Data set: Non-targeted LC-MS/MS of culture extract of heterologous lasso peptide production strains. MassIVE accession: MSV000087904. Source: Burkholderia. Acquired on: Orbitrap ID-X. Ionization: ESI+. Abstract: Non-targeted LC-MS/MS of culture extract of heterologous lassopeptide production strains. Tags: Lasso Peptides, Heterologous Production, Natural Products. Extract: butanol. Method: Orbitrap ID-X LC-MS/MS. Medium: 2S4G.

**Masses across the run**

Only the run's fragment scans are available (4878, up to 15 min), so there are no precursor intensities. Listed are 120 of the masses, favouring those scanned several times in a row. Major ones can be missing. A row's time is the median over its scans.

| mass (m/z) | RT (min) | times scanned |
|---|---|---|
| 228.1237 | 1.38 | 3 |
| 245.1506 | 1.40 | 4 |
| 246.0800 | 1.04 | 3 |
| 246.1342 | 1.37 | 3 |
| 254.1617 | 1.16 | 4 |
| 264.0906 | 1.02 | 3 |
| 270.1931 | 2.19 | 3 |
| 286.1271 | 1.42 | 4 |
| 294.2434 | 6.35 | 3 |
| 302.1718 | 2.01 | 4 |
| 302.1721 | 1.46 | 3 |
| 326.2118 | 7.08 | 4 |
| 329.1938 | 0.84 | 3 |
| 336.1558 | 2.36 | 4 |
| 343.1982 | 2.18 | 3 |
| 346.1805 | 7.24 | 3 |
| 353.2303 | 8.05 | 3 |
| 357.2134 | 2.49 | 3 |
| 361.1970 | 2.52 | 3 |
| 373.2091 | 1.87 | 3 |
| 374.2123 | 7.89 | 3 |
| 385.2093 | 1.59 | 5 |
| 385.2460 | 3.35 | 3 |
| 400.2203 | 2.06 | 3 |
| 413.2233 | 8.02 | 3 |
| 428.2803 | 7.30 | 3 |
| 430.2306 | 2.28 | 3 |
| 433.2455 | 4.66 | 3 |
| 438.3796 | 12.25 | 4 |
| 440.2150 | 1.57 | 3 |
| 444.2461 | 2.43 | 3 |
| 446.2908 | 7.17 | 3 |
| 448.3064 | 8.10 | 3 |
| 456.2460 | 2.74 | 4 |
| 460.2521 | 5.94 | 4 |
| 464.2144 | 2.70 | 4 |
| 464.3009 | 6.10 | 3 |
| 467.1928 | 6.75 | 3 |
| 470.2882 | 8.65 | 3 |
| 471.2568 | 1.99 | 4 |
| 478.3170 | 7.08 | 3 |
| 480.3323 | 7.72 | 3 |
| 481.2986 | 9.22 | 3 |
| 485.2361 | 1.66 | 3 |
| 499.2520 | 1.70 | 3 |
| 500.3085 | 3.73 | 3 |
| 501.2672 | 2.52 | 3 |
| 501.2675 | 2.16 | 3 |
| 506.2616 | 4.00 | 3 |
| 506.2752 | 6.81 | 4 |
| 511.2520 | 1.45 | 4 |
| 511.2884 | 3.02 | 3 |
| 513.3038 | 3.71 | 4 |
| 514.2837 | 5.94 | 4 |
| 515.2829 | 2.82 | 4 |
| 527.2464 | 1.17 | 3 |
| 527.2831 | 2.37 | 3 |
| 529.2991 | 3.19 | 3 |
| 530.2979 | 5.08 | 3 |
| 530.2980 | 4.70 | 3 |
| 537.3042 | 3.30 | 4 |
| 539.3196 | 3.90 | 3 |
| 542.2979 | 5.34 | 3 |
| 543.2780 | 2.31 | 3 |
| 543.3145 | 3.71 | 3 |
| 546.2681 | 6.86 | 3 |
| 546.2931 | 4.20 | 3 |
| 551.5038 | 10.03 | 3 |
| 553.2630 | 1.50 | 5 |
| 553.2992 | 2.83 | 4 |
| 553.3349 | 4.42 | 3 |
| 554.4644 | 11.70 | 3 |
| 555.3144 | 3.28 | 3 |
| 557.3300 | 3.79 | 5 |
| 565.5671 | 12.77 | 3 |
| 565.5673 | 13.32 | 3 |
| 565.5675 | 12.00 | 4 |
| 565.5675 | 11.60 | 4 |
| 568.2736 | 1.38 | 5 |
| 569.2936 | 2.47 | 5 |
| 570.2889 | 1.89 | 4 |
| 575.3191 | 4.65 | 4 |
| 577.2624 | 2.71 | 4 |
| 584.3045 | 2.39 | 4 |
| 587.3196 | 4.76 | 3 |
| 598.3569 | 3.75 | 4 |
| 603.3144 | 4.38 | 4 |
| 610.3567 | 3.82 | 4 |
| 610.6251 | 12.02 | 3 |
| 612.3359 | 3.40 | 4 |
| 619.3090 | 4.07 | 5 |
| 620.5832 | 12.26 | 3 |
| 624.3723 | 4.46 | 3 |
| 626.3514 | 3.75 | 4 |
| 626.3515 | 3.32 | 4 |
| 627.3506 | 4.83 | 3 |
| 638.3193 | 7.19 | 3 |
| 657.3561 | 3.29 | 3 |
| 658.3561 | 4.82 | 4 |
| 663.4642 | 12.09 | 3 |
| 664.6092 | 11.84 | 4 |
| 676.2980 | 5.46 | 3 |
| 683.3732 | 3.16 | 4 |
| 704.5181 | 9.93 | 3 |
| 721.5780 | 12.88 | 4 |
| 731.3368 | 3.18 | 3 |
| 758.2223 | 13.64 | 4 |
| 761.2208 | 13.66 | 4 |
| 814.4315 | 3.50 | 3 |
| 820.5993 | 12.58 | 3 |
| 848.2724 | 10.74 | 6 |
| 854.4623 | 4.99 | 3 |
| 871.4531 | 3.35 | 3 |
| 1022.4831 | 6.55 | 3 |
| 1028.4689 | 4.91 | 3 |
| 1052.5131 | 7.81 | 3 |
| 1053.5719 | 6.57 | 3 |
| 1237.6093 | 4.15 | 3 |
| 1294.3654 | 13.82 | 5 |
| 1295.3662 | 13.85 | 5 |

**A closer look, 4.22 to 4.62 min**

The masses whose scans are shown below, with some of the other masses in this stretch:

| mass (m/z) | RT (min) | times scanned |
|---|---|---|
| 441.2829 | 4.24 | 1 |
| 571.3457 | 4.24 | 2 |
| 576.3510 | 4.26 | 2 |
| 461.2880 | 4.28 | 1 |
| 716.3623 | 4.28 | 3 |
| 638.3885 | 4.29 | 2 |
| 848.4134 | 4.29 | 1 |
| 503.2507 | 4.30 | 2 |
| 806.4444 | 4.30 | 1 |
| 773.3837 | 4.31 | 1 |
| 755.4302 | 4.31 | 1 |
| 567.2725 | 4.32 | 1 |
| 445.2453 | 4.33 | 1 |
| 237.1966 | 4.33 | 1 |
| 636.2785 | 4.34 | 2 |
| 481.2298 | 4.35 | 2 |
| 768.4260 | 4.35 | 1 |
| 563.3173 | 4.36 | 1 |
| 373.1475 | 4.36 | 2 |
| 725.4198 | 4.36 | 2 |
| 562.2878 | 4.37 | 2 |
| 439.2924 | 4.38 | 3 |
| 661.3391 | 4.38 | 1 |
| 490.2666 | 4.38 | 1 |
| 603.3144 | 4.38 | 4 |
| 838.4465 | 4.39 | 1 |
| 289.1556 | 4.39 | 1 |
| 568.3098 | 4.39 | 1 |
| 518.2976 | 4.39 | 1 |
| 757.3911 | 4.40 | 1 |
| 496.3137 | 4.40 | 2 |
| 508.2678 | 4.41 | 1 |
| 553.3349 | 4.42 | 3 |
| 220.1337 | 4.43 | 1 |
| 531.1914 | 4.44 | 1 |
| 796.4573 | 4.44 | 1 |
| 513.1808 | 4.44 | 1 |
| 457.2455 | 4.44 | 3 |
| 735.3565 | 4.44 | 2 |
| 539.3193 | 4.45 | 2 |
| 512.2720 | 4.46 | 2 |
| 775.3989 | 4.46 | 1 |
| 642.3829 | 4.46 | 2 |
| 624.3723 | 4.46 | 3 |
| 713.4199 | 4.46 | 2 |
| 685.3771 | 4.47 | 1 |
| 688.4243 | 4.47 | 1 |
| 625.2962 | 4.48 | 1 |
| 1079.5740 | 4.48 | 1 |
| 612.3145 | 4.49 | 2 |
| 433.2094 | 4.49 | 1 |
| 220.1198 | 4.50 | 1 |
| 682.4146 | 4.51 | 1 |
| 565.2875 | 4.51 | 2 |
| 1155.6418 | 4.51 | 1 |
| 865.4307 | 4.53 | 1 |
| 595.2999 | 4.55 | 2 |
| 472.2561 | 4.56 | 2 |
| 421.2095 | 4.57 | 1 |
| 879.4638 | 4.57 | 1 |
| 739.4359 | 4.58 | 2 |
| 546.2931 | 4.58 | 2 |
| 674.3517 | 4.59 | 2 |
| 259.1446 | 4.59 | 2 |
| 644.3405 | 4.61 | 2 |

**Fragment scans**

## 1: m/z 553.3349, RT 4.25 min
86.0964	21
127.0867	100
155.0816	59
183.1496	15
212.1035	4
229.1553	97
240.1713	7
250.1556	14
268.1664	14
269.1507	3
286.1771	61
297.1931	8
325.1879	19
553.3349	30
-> C26H45N6O7+; most likely C26H44N6O7 as [M+H]+. No structure assigned. Likely class: Polypeptides.
Annotated peaks: 86.0964: C5H12N+; 127.0867: C6H11N2O+; 155.0816: C7H11N2O2+; 183.1496: C10H19N2O+; 212.1035: C9H14N3O3+; 229.1553: C11H21N2O3+; 240.1713: C12H22N3O2+; 250.1556: C13H20N3O2+; 268.1664: C13H22N3O3+; 286.1771: C13H24N3O4+; 297.1931: C14H25N4O3+; 325.1879: C15H25N4O4+; 553.3349: C26H45N6O7+ precursor

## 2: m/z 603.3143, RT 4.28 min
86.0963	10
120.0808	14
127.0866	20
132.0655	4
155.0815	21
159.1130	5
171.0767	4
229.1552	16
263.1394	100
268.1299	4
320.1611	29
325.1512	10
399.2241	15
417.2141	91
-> C29H43N6O8+; most likely C29H42N6O8 as [M+H]+. No structure assigned.
Annotated peaks: 86.0963: C5H12N+; 120.0808: C8H10N+; 127.0866: C6H11N2O+; 132.0655: C5H10NO3+; 155.0815: C7H11N2O2+; 159.1130: C7H15N2O2+; 171.0767: C7H11N2O3+; 229.1552: C11H21N2O3+; 263.1394: C14H19N2O3+; 268.1299: C12H18N3O4+; 320.1611: C16H22N3O4+; 325.1512: C14H21N4O5+; 399.2241: C18H31N4O6+; 417.2141: C21H29N4O5+

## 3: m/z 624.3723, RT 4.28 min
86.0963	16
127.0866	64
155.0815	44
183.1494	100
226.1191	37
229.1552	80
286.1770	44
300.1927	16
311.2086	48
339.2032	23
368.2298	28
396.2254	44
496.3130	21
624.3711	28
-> C29H50N7O8+; most likely C29H49N7O8 as [M+H]+. No structure assigned. Likely class: Polypeptides.
Annotated peaks: 86.0963: C5H12N+; 127.0866: C6H11N2O+; 155.0815: C7H11N2O2+; 183.1494: C10H19N2O+; 226.1191: C10H16N3O3+; 229.1552: C11H21N2O3+; 311.2086: C15H27N4O3+; 339.2032: C16H27N4O4+; 368.2298: C17H30N5O4+; 396.2254: C18H30N5O5+; 496.3130: C24H42N5O6+; 624.3711: C29H50N7O8+ precursor

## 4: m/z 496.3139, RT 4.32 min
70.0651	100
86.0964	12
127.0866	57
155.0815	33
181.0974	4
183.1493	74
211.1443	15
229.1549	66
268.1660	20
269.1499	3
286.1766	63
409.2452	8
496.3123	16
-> C24H42N5O6+; most likely C24H41N5O6 as [M+H]+. No structure assigned. Likely class: Polypeptides.
Annotated peaks: 70.0651: C4H8N+; 86.0964: C5H12N+; 127.0866: C6H11N2O+; 155.0815: C7H11N2O2+; 181.0974: C9H13N2O2+; 183.1493: C10H19N2O+; 211.1443: C11H19N2O2+; 229.1549: C11H21N2O3+; 268.1660: C13H22N3O3+; 286.1766: C13H24N3O4+; 409.2452: C20H33N4O5+; 496.3123: C24H42N5O6+ precursor

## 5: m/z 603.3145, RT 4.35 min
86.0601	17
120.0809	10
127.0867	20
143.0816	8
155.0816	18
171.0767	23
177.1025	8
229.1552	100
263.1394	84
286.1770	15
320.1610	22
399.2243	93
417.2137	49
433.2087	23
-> C29H43N6O8+; most likely C29H42N6O8 as [M+H]+. No structure assigned.
Annotated peaks: 86.0601: C4H8NO+; 120.0809: C8H10N+; 127.0867: C6H11N2O+; 143.0816: C6H11N2O2+; 155.0816: C7H11N2O2+; 171.0767: C7H11N2O3+; 177.1025: C10H13N2O+; 229.1552: C11H21N2O3+; 263.1394: C14H19N2O3+; 286.1770: C13H24N3O4+; 320.1610: C16H22N3O4+; 399.2243: C18H31N4O6+; 417.2137: C21H29N4O5+; 433.2087: C21H29N4O6+

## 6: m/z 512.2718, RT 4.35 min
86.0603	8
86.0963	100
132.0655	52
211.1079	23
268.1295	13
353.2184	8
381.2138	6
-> C23H38N5O8+; most likely C23H37N5O8 as [M+H]+. No structure assigned. Likely class: Polypeptides.
Annotated peaks: 86.0603: C4H8NO+; 86.0963: C5H12N+; 132.0655: C5H10NO3+; 211.1079: C10H15N2O3+; 268.1295: C12H18N3O4+; 381.2138: C18H29N4O5+

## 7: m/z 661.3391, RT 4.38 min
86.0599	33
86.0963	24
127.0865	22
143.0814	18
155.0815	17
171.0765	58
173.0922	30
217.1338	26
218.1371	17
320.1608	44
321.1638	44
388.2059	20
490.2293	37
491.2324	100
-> Fragments with one fitting formula: 173.0922 C7H13N2O3+, 171.0765 C7H11N2O3+, 155.0815 C7H11N2O2+, 143.0814 C6H11N2O2+, 127.0865 C6H11N2O+, 86.0963 C5H12N+, 86.0599 C4H8NO+.

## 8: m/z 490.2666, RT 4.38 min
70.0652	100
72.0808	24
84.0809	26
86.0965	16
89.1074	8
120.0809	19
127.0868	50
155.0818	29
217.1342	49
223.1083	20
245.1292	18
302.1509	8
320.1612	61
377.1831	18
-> C24H36N5O6+; most likely C24H35N5O6 as [M+H]+. No structure assigned. Likely class: Polypeptides.
Annotated peaks: 70.0652: C4H8N+; 72.0808: C4H10N+; 84.0809: C5H10N+; 86.0965: C5H12N+; 89.1074: C4H13N2+; 120.0809: C8H10N+; 127.0868: C6H11N2O+; 155.0818: C7H11N2O2+; 217.1342: C13H17N2O+; 223.1083: C11H15N2O3+; 245.1292: C14H17N2O2+; 302.1509: C16H20N3O3+; 320.1612: C16H22N3O4+; 377.1831: C18H25N4O5+

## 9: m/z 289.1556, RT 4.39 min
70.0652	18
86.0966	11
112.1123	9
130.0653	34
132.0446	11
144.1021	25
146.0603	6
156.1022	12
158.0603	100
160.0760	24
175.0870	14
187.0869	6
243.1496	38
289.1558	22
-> C16H21N2O3+; most likely C16H20N2O3 as [M+H]+. No structure assigned. Likely class: Carboxylic acids and derivatives.
Annotated peaks: 70.0652: C4H8N+; 86.0966: C5H12N+; 112.1123: C7H14N+; 130.0653: C9H8N+; 132.0446: C8H6NO+; 144.1021: C7H14NO2+; 146.0603: C9H8NO+; 156.1022: C8H14NO2+; 158.0603: C10H8NO+; 160.0760: C10H10NO+; 175.0870: C10H11N2O+; 187.0869: C11H11N2O+; 243.1496: C15H19N2O+; 289.1558: C16H21N2O3+ precursor

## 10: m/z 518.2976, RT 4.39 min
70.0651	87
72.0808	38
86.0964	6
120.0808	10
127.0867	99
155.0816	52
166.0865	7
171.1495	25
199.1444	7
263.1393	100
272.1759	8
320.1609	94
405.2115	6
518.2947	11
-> Comes out with scan 4, and together they fit one molecule, C24H41N5O6, as [M+H]+ there and [M+Na]+ here. From this scan alone: C26H40N5O6+; most likely C26H39N5O6 as [M+H]+. No structure assigned. Likely class: Polypeptides.
Annotated peaks: 70.0651: C4H8N+; 72.0808: C4H10N+; 86.0964: C5H12N+; 120.0808: C8H10N+; 127.0867: C6H11N2O+; 155.0816: C7H11N2O2+; 166.0865: C9H12NO2+; 171.1495: C9H19N2O+; 199.1444: C10H19N2O2+; 263.1393: C14H19N2O3+; 272.1759: C16H22N3O+; 320.1609: C16H22N3O4+; 518.2947: C26H40N5O6+ precursor
Chance of each structure for C26H39N5O6 [M+H]+: CC(C)C(N)C(=O)NC(C(=O)NCC(=O)N1CCCC1C(=O)NC(Cc1ccccc1)C(=O)O)C(C)C (in silico), p=18%; something else, p=82%

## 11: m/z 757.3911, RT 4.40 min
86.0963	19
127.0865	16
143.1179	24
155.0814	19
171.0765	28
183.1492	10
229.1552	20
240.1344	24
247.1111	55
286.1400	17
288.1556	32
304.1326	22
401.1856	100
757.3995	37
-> Fragments with one fitting formula: 171.0765 C7H11N2O3+, 155.0814 C7H11N2O2+, 143.1179 C7H15N2O+, 127.0865 C6H11N2O+, 86.0963 C5H12N+.

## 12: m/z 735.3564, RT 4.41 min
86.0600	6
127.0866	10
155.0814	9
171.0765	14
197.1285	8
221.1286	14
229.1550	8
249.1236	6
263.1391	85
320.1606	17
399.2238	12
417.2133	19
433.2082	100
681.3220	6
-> Fragments with one fitting formula: 171.0765 C7H11N2O3+, 155.0814 C7H11N2O2+, 127.0866 C6H11N2O+, 86.0600 C4H8NO+.

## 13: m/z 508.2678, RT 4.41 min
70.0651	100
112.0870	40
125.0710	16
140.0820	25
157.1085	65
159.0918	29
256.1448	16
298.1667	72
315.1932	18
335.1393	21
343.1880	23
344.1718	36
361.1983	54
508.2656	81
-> Tentatively NC(N)=NCCCC(N)C(=O)NC(Cc1c[nH]c2ccccc12)C(=O)NC(Cc1ccccc1)C(=O)O or a related isomer (C26H33N7O4, [M+H]+).
Annotated peaks: 70.0651: C4H8N+; 112.0870: C5H10N3+; 125.0710: C6H9N2O+; 140.0820: C6H10N3O+; 157.1085: C6H13N4O+; 159.0918: C10H11N2+; 256.1448: C15H18N3O+; 298.1667: C16H20N5O+; 315.1932: C16H23N6O+; 335.1393: C20H19N2O3+; 343.1880: C17H23N6O2+; 344.1718: C17H22N5O3+; 361.1983: C17H25N6O3+; 508.2656: C26H34N7O4+ precursor

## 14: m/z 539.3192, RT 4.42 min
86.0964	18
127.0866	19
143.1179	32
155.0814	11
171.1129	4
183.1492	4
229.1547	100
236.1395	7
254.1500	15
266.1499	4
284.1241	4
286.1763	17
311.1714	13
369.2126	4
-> C25H43N6O7+; most likely C25H42N6O7 as [M+H]+. No structure assigned.
Annotated peaks: 86.0964: C5H12N+; 127.0866: C6H11N2O+; 143.1179: C7H15N2O+; 155.0814: C7H11N2O2+; 171.1129: C8H15N2O2+; 183.1492: C10H19N2O+; 229.1547: C11H21N2O3+; 236.1395: C12H18N3O2+; 254.1500: C12H20N3O3+; 286.1763: C13H24N3O4+; 311.1714: C14H23N4O4+; 369.2126: C17H29N4O5+

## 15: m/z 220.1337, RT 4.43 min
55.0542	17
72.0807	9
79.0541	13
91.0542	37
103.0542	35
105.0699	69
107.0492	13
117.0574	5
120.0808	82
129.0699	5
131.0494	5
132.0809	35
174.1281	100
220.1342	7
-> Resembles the [M+H]+ spectrum of 3-methyl-2-(1-oxo-2,3-dihydro-1H-isoindol-2-yl)butanoic acid (CC(C)C(C(=O)O)N1Cc2ccccc2C1=O, m/z 234.1125); the precursor differs by +H2 -O. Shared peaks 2, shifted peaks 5. Formula C13H17NO2, [M+H]+. The link is tentative.
Annotated peaks: 55.0542: C4H7+; 91.0542: C7H7+; 105.0699: C8H9+; 120.0808: C8H10N+; 132.0809: C9H10N+; 174.1281: C12H16N+; 220.1342: C13H18NO2+ precursor

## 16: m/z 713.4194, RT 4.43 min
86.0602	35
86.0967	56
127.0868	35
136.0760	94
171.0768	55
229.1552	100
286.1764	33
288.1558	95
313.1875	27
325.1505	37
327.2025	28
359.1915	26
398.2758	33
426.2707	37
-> Fragments with one fitting formula: 171.0768 C7H11N2O3+, 136.0760 C8H10NO+, 127.0868 C6H11N2O+, 86.0967 C5H12N+, 86.0602 C4H8NO+.

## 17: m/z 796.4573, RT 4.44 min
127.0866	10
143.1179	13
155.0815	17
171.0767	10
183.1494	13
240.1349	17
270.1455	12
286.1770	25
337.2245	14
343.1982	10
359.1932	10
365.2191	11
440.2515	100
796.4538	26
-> Fragments with one fitting formula: 171.0767 C7H11N2O3+, 155.0815 C7H11N2O2+, 143.1179 C7H15N2O+, 127.0866 C6H11N2O+.

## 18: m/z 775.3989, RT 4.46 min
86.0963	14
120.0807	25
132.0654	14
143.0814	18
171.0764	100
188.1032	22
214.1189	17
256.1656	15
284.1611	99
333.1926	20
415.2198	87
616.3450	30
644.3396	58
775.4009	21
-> Fragments with one fitting formula: 171.0764 C7H11N2O3+, 143.0814 C6H11N2O2+, 132.0654 C5H10NO3+, 120.0807 C8H10N+, 86.0963 C5H12N+.

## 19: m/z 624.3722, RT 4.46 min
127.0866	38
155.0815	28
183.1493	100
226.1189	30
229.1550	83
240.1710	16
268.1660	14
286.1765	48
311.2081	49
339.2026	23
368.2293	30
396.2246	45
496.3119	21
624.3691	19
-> C29H50N7O8+; most likely C29H49N7O8 as [M+H]+. No structure assigned.
Annotated peaks: 127.0866: C6H11N2O+; 155.0815: C7H11N2O2+; 183.1493: C10H19N2O+; 226.1189: C10H16N3O3+; 229.1550: C11H21N2O3+; 240.1710: C12H22N3O2+; 268.1660: C13H22N3O3+; 311.2081: C15H27N4O3+; 396.2246: C18H30N5O5+; 496.3119: C24H42N5O6+; 624.3691: C29H50N7O8+ precursor

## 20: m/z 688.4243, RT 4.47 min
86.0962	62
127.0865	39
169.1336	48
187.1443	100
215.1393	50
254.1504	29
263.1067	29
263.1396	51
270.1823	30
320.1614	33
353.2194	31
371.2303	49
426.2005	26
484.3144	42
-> C31H58N7O10+; most likely C31H57N7O10 as [M+H]+. No structure assigned.
Annotated peaks: 86.0962: C5H12N+; 127.0865: C6H11N2O+; 169.1336: C9H17N2O+; 187.1443: C9H19N2O2+; 215.1393: C10H19N2O3+; 254.1504: C12H20N3O3+; 263.1067: C18H15O2+; 263.1396: C14H19N2O3+; 270.1823: C13H24N3O3+; 353.2194: C17H29N4O4+; 426.2005: C20H30N2O8+•; 484.3144: C23H42N5O6+

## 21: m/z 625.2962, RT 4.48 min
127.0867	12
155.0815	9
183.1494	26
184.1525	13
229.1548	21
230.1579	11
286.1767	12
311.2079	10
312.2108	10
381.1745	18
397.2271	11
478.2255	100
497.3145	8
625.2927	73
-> C29H42N6NaO8+; most likely C29H42N6O8 as [M+Na]+. No structure assigned. Likely class: Carboxylic acids and derivatives. Another ion of the same compound would help confirm this.
Annotated peaks: 127.0867: C6H11N2O+; 155.0815: C7H11N2O2+; 183.1494: C10H19N2O+; 229.1548: C11H21N2O3+; 230.1579: C7H21N5NaO2+; 286.1767: C13H24N3O4+; 397.2271: C27H29N2O+; 478.2255: C20H33N5NaO7+; 497.3145: C28H41N4O4+; 625.2927: C29H42N6NaO8+ precursor

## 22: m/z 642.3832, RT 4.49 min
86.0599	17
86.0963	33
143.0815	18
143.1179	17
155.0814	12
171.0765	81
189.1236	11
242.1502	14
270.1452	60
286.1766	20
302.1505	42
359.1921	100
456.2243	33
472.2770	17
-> C29H52N7O9+; most likely C29H51N7O9 as [M+H]+. No structure assigned. Likely class: Carboxylic acids and derivatives.
Annotated peaks: 86.0599: C4H8NO+; 86.0963: C5H12N+; 143.0815: C6H11N2O2+; 143.1179: C7H15N2O+; 155.0814: C7H11N2O2+; 171.0765: C7H11N2O3+; 189.1236: C8H17N2O3+; 242.1502: C11H20N3O3+; 302.1505: C16H20N3O3+; 359.1921: C15H27N4O6+; 456.2243: C22H34NO9+; 472.2770: C21H38N5O7+

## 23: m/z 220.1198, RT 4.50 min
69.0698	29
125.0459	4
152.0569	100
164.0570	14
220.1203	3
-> The ion is C10H14N5O+.
Annotated peaks: 69.0698: C5H9+; 125.0459: C4H5N4O+; 152.0569: C5H6N5O+; 164.0570: C6H6N5O+; 220.1203: C10H14N5O+ precursor

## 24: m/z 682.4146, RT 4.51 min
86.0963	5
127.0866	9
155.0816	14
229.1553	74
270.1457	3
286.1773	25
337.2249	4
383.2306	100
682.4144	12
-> Ion formula probably C32H56N7O9+. Another ion of the same compound would help confirm this.
Annotated peaks: 86.0963: C5H12N+; 127.0866: C6H11N2O+; 155.0816: C7H11N2O2+; 229.1553: C11H21N2O3+; 682.4144: C32H56N7O9+ precursor

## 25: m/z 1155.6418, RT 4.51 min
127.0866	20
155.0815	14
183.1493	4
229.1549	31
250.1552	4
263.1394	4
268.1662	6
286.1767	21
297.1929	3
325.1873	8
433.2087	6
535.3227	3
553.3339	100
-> Fragments with one fitting formula: 155.0815 C7H11N2O2+, 127.0866 C6H11N2O+.

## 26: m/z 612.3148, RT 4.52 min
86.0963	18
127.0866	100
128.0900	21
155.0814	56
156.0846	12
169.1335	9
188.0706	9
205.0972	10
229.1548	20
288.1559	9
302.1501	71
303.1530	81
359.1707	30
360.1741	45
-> Fragments with one fitting formula: 169.1335 C9H17N2O+, 155.0814 C7H11N2O2+, 127.0866 C6H11N2O+, 86.0963 C5H12N+.

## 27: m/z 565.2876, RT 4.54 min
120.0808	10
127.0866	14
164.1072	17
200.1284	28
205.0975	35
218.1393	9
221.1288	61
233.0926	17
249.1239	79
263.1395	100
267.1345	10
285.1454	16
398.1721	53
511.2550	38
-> Tentative formulas, best first: C27H41N4O9+ 0.14. Losses from the precursor: 3 H2O to 511.2550. Fragments with one fitting formula: 164.1072 C10H14NO+, 127.0866 C6H11N2O+, 120.0808 C8H10N+.

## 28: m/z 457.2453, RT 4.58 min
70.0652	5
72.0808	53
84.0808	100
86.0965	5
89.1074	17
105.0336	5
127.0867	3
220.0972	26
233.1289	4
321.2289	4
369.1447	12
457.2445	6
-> C24H33N4O5+; most likely C24H32N4O5 as [M+H]+. No structure assigned. Likely class: Benzene and substituted derivatives.
Annotated peaks: 70.0652: C4H8N+; 72.0808: C4H10N+; 84.0808: C5H10N+; 86.0965: C5H12N+; 89.1074: C4H13N2+; 105.0336: C7H5O+; 220.0972: C12H14NO3+; 369.1447: C20H21N2O5+; 457.2445: C24H33N4O5+ precursor

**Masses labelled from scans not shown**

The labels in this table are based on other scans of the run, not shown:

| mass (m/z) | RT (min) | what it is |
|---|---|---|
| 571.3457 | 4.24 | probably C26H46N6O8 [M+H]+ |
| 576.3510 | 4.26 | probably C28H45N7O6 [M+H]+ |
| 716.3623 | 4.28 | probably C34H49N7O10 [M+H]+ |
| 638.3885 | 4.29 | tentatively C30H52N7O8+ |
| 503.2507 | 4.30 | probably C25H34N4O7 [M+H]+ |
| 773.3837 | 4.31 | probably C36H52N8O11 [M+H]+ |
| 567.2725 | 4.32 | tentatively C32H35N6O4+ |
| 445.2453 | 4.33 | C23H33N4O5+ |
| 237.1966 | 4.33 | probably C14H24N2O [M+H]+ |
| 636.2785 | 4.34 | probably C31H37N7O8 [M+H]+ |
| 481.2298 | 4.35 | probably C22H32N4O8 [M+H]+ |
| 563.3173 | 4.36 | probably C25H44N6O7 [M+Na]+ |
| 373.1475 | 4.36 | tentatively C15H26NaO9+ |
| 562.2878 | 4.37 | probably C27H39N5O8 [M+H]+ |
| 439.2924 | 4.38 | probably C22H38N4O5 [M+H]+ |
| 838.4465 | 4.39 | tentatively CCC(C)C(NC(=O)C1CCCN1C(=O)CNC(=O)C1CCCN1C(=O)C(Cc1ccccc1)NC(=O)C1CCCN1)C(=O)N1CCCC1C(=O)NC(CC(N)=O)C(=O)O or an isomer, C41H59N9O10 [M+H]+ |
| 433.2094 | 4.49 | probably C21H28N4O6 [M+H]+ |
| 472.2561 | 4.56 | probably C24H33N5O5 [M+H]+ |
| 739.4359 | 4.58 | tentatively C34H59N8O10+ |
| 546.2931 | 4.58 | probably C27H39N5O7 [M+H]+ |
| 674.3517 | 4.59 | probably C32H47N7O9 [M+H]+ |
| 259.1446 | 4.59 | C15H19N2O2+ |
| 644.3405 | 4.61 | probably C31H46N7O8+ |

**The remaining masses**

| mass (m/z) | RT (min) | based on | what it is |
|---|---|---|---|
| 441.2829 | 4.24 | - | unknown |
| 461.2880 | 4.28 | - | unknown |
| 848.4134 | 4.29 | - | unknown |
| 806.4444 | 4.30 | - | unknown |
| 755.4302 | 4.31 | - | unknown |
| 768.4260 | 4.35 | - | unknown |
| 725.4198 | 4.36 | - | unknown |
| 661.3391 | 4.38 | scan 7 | unknown |
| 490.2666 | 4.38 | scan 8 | probably C24H35N5O6 [M+H]+ |
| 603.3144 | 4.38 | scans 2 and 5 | probably C29H42N6O8 [M+H]+ |
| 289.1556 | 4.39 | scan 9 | probably C16H20N2O3 [M+H]+ |
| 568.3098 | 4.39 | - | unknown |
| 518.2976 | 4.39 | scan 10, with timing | probably C26H39N5O6 [M+H]+, though it may just be [M+Na]+ of the molecule that gives 496.3137 (C24H41N5O6) |
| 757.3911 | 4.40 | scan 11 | unknown |
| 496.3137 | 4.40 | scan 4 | probably C24H41N5O6 [M+H]+ |
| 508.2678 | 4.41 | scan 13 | tentatively NC(N)=NCCCC(N)C(=O)NC(Cc1c[nH]c2ccccc12)C(=O)NC(Cc1ccccc1)C(=O)O or an isomer, C26H33N7O4 [M+H]+ |
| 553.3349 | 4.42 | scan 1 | probably C26H44N6O7 [M+H]+ |
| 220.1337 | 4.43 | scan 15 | probably C13H17NO2 [M+H]+ |
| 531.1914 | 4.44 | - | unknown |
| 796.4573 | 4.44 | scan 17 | unknown |
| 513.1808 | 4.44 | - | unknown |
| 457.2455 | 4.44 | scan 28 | probably C24H32N4O5 [M+H]+ |
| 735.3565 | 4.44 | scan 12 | unknown |
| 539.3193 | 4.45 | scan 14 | probably C25H42N6O7 [M+H]+ |
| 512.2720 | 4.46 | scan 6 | probably C23H37N5O8 [M+H]+ |
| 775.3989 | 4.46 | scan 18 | unknown |
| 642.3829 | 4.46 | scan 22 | probably C29H51N7O9 [M+H]+ |
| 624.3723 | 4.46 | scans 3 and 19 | probably C29H49N7O8 [M+H]+ |
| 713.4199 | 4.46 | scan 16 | unknown |
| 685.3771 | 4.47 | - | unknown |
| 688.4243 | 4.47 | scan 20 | probably C31H57N7O10 [M+H]+ |
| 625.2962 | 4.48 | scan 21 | probably C29H42N6O8 [M+Na]+ |
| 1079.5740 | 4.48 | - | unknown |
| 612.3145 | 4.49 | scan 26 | unknown |
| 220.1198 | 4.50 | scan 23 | C10H14N5O+ |
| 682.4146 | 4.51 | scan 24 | tentatively C32H56N7O9+ |
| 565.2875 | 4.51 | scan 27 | unknown |
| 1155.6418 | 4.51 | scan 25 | unknown |
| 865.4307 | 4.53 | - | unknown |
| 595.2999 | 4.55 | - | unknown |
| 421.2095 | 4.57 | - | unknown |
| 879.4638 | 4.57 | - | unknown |